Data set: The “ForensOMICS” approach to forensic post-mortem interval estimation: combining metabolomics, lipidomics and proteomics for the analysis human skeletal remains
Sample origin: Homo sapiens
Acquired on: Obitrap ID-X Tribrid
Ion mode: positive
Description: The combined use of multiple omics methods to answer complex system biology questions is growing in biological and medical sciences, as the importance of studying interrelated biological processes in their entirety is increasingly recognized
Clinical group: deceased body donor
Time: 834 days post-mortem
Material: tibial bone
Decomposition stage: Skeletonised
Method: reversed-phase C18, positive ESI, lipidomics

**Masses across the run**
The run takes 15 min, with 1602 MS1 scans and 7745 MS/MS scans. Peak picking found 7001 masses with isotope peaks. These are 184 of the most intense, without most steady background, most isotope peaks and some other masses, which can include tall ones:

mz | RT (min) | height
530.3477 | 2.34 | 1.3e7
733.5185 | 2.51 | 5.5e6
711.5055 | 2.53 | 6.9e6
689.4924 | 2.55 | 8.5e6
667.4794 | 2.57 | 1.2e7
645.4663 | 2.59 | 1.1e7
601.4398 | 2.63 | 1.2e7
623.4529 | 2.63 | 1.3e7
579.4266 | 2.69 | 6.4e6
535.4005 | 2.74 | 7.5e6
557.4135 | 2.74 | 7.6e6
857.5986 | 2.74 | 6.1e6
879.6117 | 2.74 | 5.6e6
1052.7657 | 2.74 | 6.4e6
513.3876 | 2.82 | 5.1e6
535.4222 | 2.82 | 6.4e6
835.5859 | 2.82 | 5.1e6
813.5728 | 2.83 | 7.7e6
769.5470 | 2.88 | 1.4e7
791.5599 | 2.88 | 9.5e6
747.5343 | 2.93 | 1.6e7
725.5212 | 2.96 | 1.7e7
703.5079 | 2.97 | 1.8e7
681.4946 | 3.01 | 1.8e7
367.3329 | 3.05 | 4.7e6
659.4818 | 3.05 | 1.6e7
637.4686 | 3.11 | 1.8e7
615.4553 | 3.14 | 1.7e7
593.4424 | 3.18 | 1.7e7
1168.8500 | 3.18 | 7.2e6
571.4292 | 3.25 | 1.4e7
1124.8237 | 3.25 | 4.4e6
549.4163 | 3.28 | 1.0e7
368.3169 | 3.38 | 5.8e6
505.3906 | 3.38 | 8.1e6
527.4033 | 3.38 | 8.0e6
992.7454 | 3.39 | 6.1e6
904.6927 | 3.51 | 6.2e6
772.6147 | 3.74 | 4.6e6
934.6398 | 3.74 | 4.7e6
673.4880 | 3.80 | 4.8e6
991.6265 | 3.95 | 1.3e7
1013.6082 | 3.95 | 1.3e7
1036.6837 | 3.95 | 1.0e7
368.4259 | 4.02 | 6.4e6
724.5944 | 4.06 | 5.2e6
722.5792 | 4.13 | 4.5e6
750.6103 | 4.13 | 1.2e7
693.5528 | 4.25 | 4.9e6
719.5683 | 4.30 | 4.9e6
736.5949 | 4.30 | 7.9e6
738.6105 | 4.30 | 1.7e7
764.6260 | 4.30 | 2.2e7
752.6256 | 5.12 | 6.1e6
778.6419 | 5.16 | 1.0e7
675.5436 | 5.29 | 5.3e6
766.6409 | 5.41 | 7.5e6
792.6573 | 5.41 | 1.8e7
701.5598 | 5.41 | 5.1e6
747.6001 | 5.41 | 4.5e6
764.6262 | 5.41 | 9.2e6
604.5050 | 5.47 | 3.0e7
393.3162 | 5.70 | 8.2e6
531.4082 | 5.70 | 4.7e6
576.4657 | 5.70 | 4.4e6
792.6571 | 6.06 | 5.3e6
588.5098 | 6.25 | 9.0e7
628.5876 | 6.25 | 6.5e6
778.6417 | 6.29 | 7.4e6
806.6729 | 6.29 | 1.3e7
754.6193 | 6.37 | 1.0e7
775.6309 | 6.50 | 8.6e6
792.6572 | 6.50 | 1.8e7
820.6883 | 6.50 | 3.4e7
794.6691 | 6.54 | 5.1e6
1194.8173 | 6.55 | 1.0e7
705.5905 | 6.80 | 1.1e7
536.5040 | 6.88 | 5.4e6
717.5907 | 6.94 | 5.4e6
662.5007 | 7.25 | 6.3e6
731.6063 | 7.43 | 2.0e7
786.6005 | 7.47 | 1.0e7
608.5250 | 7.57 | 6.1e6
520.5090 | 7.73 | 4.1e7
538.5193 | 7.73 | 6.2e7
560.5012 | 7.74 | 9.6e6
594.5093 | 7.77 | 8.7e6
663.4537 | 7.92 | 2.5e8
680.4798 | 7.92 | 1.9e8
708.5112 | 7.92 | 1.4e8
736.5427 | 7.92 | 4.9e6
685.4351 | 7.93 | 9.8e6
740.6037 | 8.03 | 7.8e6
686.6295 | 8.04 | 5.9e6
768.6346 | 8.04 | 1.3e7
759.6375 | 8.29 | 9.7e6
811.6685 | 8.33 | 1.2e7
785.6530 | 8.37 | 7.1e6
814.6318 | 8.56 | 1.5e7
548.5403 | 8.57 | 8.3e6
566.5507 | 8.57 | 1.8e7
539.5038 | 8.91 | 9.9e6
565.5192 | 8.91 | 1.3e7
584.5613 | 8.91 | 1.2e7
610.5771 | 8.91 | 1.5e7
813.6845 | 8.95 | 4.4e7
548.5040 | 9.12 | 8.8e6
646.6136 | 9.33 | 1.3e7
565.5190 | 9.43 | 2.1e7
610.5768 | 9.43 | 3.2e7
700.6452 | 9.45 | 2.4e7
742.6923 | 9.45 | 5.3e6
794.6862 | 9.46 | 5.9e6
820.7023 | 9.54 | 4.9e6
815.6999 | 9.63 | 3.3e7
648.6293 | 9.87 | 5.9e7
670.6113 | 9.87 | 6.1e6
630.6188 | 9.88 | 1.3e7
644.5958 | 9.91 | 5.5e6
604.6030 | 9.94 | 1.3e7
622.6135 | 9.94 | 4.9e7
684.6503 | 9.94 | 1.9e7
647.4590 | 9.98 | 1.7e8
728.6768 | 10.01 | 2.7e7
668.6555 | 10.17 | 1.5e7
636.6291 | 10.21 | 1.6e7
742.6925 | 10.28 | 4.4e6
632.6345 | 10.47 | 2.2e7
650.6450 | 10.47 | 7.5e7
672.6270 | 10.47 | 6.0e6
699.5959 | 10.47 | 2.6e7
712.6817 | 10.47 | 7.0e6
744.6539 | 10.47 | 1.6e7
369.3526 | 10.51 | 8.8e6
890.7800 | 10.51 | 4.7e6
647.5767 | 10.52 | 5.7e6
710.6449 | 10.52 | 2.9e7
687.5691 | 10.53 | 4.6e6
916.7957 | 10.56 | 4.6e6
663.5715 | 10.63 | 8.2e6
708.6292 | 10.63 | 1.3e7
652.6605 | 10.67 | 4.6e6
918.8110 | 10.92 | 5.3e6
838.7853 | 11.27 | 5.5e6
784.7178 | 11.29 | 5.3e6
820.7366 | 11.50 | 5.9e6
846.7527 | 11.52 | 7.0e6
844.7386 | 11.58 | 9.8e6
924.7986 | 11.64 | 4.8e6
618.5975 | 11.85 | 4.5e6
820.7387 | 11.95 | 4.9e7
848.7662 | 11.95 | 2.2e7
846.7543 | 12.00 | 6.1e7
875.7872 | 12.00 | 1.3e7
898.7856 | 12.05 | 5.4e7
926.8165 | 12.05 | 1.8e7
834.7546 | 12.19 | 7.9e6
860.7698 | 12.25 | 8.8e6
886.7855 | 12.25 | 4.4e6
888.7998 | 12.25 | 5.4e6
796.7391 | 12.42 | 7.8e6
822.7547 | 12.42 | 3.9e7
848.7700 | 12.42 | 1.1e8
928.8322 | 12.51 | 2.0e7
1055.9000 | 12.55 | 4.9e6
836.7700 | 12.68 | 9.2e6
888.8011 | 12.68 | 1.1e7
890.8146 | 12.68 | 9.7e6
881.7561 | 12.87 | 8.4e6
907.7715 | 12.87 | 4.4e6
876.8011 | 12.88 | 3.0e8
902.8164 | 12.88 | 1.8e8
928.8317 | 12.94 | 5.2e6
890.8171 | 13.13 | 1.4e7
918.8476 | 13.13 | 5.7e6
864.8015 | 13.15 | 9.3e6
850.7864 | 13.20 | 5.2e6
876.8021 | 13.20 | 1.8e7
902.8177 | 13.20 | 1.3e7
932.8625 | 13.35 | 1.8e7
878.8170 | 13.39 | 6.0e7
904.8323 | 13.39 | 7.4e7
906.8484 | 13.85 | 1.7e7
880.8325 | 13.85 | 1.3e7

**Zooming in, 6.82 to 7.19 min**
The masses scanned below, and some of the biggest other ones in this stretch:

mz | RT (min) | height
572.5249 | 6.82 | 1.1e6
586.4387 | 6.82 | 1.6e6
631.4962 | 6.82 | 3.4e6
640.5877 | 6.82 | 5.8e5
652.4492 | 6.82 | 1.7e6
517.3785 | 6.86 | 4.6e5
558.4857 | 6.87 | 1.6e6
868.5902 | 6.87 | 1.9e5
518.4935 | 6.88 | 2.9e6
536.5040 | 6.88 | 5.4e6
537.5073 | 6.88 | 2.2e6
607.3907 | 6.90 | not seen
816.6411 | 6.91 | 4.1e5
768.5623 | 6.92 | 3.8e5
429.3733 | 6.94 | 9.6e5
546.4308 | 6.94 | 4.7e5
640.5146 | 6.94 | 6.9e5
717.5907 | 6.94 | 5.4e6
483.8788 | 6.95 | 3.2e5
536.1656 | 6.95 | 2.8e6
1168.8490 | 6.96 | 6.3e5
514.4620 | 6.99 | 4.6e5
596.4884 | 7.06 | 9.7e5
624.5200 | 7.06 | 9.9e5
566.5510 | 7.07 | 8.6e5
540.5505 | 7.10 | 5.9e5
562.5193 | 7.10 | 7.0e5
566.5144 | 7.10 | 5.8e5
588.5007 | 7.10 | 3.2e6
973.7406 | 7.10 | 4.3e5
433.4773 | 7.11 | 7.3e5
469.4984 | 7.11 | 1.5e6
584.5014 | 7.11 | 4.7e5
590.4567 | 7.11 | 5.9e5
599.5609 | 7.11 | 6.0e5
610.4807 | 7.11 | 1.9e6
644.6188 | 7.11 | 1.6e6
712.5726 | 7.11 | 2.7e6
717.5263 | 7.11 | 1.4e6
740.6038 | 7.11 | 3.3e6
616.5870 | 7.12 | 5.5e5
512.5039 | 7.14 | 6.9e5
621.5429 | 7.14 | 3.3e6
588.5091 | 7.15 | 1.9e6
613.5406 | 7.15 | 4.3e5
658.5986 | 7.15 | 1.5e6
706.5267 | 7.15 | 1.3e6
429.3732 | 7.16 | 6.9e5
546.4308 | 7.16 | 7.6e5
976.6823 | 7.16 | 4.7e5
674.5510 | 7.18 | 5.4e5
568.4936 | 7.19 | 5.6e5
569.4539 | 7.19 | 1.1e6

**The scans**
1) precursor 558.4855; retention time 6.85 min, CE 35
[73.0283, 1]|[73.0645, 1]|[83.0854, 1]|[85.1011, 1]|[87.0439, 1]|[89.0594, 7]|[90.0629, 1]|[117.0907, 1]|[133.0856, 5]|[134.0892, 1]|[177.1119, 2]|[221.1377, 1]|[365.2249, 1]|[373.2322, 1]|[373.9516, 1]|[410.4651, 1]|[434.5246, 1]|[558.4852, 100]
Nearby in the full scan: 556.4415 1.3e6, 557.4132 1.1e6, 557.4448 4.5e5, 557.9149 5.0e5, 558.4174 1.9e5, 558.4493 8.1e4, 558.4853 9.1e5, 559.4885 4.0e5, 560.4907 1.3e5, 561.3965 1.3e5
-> Probably Cer 34:2;O2, C34H65NO3, as [M+Na]+. Another ion of the same compound would help confirm this. Confidence 0.71.
Peak formulas, by exact mass: m/z 73.0283 C3H5O2+; m/z 73.0645 C4H9O+; m/z 83.0854 C6H11+; m/z 85.1011 C6H13+; m/z 87.0439 C4H7O2+; m/z 117.0907 C6H13O2+; m/z 558.4852 C34H65NNaO3+ (precursor)

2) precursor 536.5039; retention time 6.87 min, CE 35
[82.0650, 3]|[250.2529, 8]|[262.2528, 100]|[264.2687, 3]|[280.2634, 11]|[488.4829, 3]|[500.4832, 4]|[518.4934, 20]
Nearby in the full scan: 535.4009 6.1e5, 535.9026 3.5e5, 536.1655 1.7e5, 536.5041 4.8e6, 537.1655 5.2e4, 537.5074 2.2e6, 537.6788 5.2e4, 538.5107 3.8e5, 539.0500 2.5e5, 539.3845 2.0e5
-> Elutes with scan 1, and together they fit one molecule, C34H65NO3, as [M+Na]+ there and [M+H]+ here. So this ion is probably C34H66NO3+.
Peak formulas, by exact mass: m/z 250.2529 C17H32N+; m/z 262.2528 C18H32N+; m/z 280.2634 C18H34NO+; m/z 518.4934 C34H64NO2+ (H2O lost)

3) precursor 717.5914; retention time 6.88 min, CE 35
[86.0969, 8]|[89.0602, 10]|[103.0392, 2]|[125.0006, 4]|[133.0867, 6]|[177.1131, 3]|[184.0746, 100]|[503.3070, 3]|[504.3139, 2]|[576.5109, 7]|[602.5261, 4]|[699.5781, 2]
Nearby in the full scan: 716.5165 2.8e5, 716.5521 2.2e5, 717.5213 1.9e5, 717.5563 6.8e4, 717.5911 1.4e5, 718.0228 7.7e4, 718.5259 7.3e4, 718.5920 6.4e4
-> Probably SM 35:1;O2, C40H81N2O6P, as [M+H]+. Confidence 0.75. The spectrum may be mixed.
Peak formulas, by exact mass: m/z 86.0969 C5H12N+; m/z 576.5109 C33H71NO4P+

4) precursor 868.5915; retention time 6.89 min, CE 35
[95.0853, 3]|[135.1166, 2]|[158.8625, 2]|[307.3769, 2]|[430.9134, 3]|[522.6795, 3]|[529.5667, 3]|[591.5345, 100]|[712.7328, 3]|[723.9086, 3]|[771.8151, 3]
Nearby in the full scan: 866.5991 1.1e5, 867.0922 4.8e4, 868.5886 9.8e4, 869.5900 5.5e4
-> phosphatidylinositol; PI 35:1; C44H83O13P; [M+NH4]+.
Peak formulas, by exact mass: m/z 591.5345 C38H71O4+

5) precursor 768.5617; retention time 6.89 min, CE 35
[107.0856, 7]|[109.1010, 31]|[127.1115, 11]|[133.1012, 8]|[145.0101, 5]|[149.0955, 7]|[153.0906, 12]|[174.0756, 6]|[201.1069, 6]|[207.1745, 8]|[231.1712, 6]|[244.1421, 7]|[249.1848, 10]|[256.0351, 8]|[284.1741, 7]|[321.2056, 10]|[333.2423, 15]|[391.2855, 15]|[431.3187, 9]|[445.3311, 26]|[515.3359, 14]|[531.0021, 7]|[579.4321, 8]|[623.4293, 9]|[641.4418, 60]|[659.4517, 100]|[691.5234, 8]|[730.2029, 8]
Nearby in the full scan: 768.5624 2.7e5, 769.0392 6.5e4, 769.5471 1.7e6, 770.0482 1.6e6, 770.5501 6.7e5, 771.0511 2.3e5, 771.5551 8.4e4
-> By mass alone: 127.1115 C8H15O+, 109.1010 C8H13+, 107.0856 C8H11+.

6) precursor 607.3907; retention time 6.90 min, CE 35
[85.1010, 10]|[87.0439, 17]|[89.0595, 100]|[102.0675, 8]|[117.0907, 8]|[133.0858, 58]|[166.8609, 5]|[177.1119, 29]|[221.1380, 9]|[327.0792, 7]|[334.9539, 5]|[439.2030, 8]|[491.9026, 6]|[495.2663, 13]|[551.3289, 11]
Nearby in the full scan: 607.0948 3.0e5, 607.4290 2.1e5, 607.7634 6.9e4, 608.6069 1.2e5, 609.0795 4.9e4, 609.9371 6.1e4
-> Ion formula probably C38H56O4P+.

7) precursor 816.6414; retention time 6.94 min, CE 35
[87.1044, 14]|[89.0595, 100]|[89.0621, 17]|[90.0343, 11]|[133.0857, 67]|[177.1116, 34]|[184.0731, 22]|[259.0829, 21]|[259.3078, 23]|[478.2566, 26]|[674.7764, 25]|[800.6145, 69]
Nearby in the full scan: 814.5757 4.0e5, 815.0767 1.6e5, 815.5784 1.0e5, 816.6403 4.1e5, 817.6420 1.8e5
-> Ion formula probably C42H90NO13+. Confidence 0.51.
Ranked candidates for C42H86O13 [M+NH4]+: CCCCCCCCCCCCCCCCCCOCCOCCOCCOCCOCCOCCOCCOCCOCCOCCOCCOCCO: 0.13; not listed: 0.87
Peak formulas, by exact mass: m/z 89.0595 C4H9O2+; m/z 177.1116 C8H17O4+

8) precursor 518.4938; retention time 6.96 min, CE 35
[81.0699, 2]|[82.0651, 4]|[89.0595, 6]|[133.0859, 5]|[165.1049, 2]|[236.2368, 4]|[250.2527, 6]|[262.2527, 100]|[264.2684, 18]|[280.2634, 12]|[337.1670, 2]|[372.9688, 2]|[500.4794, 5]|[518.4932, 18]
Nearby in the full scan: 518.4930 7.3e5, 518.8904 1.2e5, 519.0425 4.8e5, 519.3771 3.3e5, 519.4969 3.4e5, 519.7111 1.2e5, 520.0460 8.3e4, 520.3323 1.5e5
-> Ion formula C34H64NO2+; adduct and structure open. Confidence 1.00. Class: Sphingolipids.
Peak formulas, by exact mass: m/z 236.2368 C16H30N+; m/z 250.2527 C17H32N+; m/z 262.2527 C18H32N+; m/z 264.2684 C18H34N+; m/z 280.2634 C18H34NO+; m/z 518.4932 C34H64NO2+ (precursor)

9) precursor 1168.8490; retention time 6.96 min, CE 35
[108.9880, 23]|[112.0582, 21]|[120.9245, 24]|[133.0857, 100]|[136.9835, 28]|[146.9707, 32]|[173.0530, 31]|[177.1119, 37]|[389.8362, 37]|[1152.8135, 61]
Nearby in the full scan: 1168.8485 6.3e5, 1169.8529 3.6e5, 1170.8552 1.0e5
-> Ion formula probably C58H122NO21+. Confidence 0.55.
Peak formulas, by exact mass: m/z 177.1119 C8H17O4+; m/z 1152.8135 C57H118NO21+ (CH4 lost)

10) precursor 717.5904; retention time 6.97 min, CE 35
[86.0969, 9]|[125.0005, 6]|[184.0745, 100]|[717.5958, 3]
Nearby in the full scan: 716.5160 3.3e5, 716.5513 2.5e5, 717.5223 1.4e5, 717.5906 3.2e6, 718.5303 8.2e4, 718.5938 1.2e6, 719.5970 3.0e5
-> C40H82N2O6P+; most likely C40H81N2O6P as [M+H]+. No structure assigned. Confidence 0.93. Class: Sphingolipids. A better scan would help confirm this.
Peak formulas, by exact mass: m/z 86.0969 C5H12N+; m/z 125.0005 C2H6O4P+; m/z 717.5958 C40H82N2O6P+ (precursor)

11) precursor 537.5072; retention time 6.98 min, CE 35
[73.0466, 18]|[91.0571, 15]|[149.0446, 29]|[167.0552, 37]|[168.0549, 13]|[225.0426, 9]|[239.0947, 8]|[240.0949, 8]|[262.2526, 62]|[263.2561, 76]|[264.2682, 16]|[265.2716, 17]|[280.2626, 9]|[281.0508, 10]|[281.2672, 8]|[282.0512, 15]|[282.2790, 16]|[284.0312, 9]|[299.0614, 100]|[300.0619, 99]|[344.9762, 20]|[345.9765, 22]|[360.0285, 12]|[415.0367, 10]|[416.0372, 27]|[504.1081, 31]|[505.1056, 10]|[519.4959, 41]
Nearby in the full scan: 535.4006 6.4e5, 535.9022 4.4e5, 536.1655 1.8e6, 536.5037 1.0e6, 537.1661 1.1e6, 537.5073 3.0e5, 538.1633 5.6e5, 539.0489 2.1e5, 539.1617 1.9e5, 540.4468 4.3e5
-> Precursor loses H2O to 519.4959. By mass alone: 168.0549 C10H6N3+. The spectrum may be mixed.

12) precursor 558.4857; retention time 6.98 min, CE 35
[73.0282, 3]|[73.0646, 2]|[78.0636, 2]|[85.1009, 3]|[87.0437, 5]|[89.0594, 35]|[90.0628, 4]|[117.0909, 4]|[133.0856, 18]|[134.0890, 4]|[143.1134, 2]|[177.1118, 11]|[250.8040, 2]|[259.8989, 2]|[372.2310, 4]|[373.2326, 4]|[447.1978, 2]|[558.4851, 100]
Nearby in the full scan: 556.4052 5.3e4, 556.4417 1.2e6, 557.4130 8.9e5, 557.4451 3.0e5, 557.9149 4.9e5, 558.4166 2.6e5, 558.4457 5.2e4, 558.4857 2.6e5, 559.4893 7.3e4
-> Probably Cer 34:2;O2, C34H65NO3, as [M+Na]+. Another ion of the same compound would help confirm this. Confidence 0.71. The spectrum may be mixed.
Peak formulas, by exact mass: m/z 73.0282 C3H5O2+; m/z 73.0646 C4H9O+; m/z 85.1009 C6H13+; m/z 87.0437 C4H7O2+; m/z 117.0909 C6H13O2+; m/z 558.4851 C34H65NNaO3+ (precursor)

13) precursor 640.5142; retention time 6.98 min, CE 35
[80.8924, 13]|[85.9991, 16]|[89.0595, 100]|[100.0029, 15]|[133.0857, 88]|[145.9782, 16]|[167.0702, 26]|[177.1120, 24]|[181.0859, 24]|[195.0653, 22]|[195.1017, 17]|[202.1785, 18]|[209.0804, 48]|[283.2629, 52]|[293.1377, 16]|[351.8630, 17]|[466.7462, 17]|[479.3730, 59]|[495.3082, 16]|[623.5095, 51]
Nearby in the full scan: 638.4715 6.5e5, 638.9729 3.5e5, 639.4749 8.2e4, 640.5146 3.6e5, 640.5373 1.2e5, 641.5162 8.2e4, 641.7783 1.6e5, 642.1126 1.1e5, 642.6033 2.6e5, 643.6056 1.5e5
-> By mass alone: 100.0029 C3H2NO3+, 89.0595 C4H9O2+.

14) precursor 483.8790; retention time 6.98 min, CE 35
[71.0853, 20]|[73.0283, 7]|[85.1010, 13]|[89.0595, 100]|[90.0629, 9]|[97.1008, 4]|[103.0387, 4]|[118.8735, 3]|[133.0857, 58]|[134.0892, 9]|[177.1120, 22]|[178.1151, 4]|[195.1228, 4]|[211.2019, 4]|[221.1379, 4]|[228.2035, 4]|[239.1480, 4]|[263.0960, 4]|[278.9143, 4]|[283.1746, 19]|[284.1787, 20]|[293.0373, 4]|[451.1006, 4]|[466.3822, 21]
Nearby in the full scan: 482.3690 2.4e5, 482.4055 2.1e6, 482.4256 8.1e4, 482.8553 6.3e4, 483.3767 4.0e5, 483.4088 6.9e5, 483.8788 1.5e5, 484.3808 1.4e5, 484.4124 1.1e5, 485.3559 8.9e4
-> By mass alone: 89.0595 C4H9O2+, 85.1010 C6H13+, 73.0283 C3H5O2+, 71.0853 C5H11+. The spectrum may be mixed.

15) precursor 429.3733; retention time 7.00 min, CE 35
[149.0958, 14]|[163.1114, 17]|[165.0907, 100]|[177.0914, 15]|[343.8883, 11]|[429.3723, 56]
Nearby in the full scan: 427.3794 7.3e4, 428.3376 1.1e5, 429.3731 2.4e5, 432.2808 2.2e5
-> Ion formula C29H49O2+; adduct and structure open. Confidence 0.96.
Peak formulas, by exact mass: m/z 149.0958 C10H13O+; m/z 163.1114 C11H15O+; m/z 165.0907 C10H13O2+; m/z 177.0914 C11H13O2+; m/z 429.3723 C29H49O2+ (precursor)

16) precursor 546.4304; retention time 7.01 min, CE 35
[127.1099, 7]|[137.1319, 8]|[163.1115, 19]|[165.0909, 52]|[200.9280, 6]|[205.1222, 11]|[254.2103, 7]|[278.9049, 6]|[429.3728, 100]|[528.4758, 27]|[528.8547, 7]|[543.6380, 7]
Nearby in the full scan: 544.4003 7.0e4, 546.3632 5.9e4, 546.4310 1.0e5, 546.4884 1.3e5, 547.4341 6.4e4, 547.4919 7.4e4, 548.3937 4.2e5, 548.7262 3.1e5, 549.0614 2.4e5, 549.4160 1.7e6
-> Ion formula probably C37H56NO2+. Confidence 0.66. The spectrum may be mixed.
Peak formulas, by exact mass: m/z 137.1319 C10H17+; m/z 163.1115 C11H15O+; m/z 165.0909 C10H13O2+; m/z 205.1222 C13H17O2+; m/z 254.2103 C15H28NO2+; m/z 429.3728 C29H49O2+

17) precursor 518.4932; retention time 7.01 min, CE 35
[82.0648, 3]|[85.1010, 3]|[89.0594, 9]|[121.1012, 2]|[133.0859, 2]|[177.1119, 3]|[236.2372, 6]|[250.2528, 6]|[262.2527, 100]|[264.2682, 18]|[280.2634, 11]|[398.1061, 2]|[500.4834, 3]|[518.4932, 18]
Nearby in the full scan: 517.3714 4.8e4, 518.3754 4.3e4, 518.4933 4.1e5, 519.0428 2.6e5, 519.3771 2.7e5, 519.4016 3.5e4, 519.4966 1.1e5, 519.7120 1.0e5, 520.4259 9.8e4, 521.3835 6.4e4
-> Ion formula C34H64NO2+; adduct and structure open. Confidence 1.00. Class: Sphingolipids.
Peak formulas, by exact mass: m/z 236.2372 C16H30N+; m/z 250.2528 C17H32N+; m/z 262.2527 C18H32N+; m/z 264.2682 C18H34N+; m/z 280.2634 C18H34NO+; m/z 518.4932 C34H64NO2+ (precursor)

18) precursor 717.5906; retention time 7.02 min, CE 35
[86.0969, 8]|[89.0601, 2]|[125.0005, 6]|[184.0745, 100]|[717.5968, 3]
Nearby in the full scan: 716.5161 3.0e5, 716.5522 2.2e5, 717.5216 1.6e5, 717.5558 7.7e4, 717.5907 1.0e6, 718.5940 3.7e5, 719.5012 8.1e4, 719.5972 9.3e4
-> SM 35:1;O2, C40H81N2O6P, [M+H]+; sphingomyelin by its class-specific fragments.
Peak formulas, by exact mass: m/z 86.0969 C5H12N+; m/z 125.0005 C2H6O4P+; m/z 717.5968 C40H82N2O6P+ (precursor)

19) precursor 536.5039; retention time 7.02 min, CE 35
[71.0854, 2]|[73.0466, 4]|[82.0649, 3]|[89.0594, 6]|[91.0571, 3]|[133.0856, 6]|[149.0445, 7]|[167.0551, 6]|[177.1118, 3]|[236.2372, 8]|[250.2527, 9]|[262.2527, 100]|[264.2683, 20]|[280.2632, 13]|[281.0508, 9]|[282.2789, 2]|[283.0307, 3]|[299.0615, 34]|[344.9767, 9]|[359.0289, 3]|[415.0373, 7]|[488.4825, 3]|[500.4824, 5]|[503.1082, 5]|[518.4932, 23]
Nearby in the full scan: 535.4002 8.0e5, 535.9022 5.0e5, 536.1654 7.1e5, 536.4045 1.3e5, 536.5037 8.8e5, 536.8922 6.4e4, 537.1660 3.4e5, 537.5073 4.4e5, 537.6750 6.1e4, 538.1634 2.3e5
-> Appears at about the same time as scan 1, and together they fit one molecule, C34H65NO3, as [M+Na]+ there and [M+H]+ here. That would make the ion C34H66NO3+.
Peak formulas, by exact mass: m/z 236.2372 C16H30N+; m/z 250.2527 C17H32N+; m/z 262.2527 C18H32N+; m/z 264.2683 C18H34N+; m/z 280.2632 C18H34NO+; m/z 500.4824 C34H62NO+ (2 H2O lost); m/z 518.4932 C34H64NO2+ (H2O lost)

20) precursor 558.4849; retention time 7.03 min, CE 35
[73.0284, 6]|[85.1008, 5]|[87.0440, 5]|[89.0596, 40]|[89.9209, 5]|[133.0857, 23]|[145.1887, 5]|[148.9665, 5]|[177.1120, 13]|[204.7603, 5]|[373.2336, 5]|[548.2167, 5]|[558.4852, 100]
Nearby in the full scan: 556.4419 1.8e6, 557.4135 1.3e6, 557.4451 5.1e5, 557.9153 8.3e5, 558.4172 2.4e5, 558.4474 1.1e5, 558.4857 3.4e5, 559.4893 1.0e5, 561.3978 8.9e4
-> Probably Cer 34:2;O2, C34H65NO3, as [M+Na]+. Another ion of the same compound would help confirm this. Confidence 0.78. The spectrum may be mixed.
Peak formulas, by exact mass: m/z 73.0284 C3H5O2+; m/z 85.1008 C6H13+; m/z 87.0440 C4H7O2+; m/z 558.4852 C34H65NNaO3+ (precursor)

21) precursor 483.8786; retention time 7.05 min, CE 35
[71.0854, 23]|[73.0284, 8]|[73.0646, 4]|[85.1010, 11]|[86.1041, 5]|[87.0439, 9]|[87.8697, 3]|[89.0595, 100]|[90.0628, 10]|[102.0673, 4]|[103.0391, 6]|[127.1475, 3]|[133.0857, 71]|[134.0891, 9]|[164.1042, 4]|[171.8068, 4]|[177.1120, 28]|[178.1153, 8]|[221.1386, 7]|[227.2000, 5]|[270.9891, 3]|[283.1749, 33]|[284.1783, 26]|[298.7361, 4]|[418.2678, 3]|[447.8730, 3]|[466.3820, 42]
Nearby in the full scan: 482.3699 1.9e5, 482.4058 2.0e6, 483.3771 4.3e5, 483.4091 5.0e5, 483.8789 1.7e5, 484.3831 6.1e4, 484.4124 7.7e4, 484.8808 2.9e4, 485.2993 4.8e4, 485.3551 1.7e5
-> By mass alone: 103.0391 C4H7O3+, 89.0595 C4H9O2+, 87.0439 C4H7O2+, 85.1010 C6H13+, 73.0284 C3H5O2+, 71.0854 C5H11+. The spectrum may be mixed.

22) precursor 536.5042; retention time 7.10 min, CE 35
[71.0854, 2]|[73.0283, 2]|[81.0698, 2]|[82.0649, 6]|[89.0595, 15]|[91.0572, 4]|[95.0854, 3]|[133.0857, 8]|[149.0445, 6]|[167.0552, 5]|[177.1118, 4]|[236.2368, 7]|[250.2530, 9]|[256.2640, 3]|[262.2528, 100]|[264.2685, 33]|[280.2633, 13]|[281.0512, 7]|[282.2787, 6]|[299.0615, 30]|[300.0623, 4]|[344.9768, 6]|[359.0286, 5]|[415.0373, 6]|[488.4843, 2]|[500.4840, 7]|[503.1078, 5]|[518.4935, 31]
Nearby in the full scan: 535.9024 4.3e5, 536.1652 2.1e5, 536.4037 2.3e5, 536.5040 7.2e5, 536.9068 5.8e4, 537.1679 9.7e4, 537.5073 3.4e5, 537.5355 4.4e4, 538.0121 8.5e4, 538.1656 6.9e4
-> This mass peaks at the same time as that of scan 1, and together they fit one molecule, C34H65NO3, as [M+Na]+ there and [M+H]+ here. So this ion is probably C34H66NO3+.
Peak formulas, by exact mass: m/z 82.0649 C5H8N+; m/z 236.2368 C16H30N+; m/z 250.2530 C17H32N+; m/z 262.2528 C18H32N+; m/z 264.2685 C18H34N+; m/z 280.2633 C18H34NO+; m/z 282.2787 C18H36NO+; m/z 500.4840 C34H62NO+ (2 H2O lost); m/z 518.4935 C34H64NO2+ (H2O lost)

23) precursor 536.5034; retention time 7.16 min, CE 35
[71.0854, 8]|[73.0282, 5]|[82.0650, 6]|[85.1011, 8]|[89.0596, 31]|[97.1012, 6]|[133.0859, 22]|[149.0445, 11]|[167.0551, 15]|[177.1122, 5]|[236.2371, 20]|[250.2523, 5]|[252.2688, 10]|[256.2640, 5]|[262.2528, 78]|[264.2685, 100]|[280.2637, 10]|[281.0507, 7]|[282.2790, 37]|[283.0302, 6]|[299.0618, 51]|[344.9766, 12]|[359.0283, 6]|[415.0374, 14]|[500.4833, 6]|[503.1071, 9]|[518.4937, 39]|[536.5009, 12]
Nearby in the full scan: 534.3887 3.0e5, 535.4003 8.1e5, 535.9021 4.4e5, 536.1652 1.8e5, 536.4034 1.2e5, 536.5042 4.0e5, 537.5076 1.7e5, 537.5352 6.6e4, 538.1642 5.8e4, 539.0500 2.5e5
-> This mass peaks at the same time as that of scan 1, and together they fit one molecule, C34H65NO3, as [M+Na]+ there and [M+H]+ here. A weak lead: Cer 34:2;O2, C34H65NO3, [M+H]+. Confidence 0.54. The spectrum may be mixed.
Peak formulas, by exact mass: m/z 71.0854 C5H11+; m/z 73.0282 C3H5O2+; m/z 82.0650 C5H8N+; m/z 85.1011 C6H13+; m/z 97.1012 C7H13+; m/z 236.2371 C16H30N+; m/z 250.2523 C17H32N+; m/z 252.2688 C17H34N+; m/z 256.2640 C16H34NO+; m/z 262.2528 C18H32N+; m/z 264.2685 C18H34N+; m/z 280.2637 C18H34NO+; m/z 282.2790 C18H36NO+; m/z 500.4833 C34H62NO+ (2 H2O lost); m/z 518.4937 C34H64NO2+ (H2O lost); m/z 536.5009 C34H66NO3+ (precursor)

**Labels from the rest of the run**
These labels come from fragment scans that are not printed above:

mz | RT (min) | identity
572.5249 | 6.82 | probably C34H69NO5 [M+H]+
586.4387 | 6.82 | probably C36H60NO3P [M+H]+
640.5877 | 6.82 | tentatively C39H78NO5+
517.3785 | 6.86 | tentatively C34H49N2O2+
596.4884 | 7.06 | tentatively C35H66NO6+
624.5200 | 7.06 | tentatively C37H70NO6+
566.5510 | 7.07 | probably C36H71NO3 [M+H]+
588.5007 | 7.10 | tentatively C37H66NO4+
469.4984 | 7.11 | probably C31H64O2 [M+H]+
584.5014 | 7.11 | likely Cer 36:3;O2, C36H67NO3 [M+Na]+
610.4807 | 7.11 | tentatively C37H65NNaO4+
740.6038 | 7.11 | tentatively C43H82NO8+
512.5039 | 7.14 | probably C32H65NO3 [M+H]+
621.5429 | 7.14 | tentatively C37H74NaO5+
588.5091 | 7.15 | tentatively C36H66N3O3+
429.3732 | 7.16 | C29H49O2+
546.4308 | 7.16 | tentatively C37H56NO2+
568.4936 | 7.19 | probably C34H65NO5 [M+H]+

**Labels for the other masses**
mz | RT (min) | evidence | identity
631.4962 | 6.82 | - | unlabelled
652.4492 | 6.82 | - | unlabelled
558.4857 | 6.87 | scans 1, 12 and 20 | likely Cer 34:2;O2, C34H65NO3 [M+Na]+
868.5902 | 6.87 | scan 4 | PI 35:1, C44H83O13P [M+NH4]+
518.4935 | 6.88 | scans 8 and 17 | C34H64NO2+
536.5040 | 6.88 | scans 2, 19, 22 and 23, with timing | probably [M+H]+ of the molecule that gives 558.4857 (likely Cer 34:2;O2)
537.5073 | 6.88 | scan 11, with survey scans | probably an isotope peak of 536.5040
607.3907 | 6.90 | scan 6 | tentatively C38H56O4P+ (not in the survey scan, so doubtful)
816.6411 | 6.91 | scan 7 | tentatively C42H90NO13+
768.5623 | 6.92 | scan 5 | unlabelled
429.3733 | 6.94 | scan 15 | C29H49O2+
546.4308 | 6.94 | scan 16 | tentatively C37H56NO2+ (the spectrum may be mixed)
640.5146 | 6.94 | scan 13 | unlabelled
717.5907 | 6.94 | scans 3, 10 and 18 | likely SM 35:1;O2, C40H81N2O6P [M+H]+ (the spectrum may be mixed)
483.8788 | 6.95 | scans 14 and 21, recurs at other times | unlabelled (perhaps background, or a peak's tail)
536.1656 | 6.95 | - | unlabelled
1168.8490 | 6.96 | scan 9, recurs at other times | tentatively C58H122NO21+ (perhaps background, or a peak's tail)
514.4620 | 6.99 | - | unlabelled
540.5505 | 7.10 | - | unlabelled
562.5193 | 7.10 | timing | probably [M+H]+ of the molecule that gives 584.5014 (likely Cer 36:3;O2)
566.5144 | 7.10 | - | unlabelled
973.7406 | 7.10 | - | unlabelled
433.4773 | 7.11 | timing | probably [M+H-2H2O]+ of the molecule that gives 469.4984 (C31H64O2)
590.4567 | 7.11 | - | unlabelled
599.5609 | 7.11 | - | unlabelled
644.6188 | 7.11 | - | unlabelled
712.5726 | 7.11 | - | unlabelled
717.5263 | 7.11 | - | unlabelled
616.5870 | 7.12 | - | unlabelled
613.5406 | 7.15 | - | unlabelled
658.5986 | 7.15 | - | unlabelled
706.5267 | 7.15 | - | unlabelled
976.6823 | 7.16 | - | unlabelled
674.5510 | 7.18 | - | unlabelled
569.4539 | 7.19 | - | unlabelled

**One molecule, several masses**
- At 6.87 min, 2 masses probably come from one molecule, likely Cer 34:2;O2 (C34H65NO3): 558.4857 [M+Na]+ and 536.5040 [M+H]+.
- At 7.11 min, 2 masses probably come from one molecule, likely Cer 36:3;O2 (C36H67NO3): 584.5014 [M+Na]+ and 562.5193 [M+H]+.
- At 7.11 min, 2 masses probably come from one molecule, C31H64O2: 469.4984 [M+H]+ and 433.4773 [M+H-2H2O]+.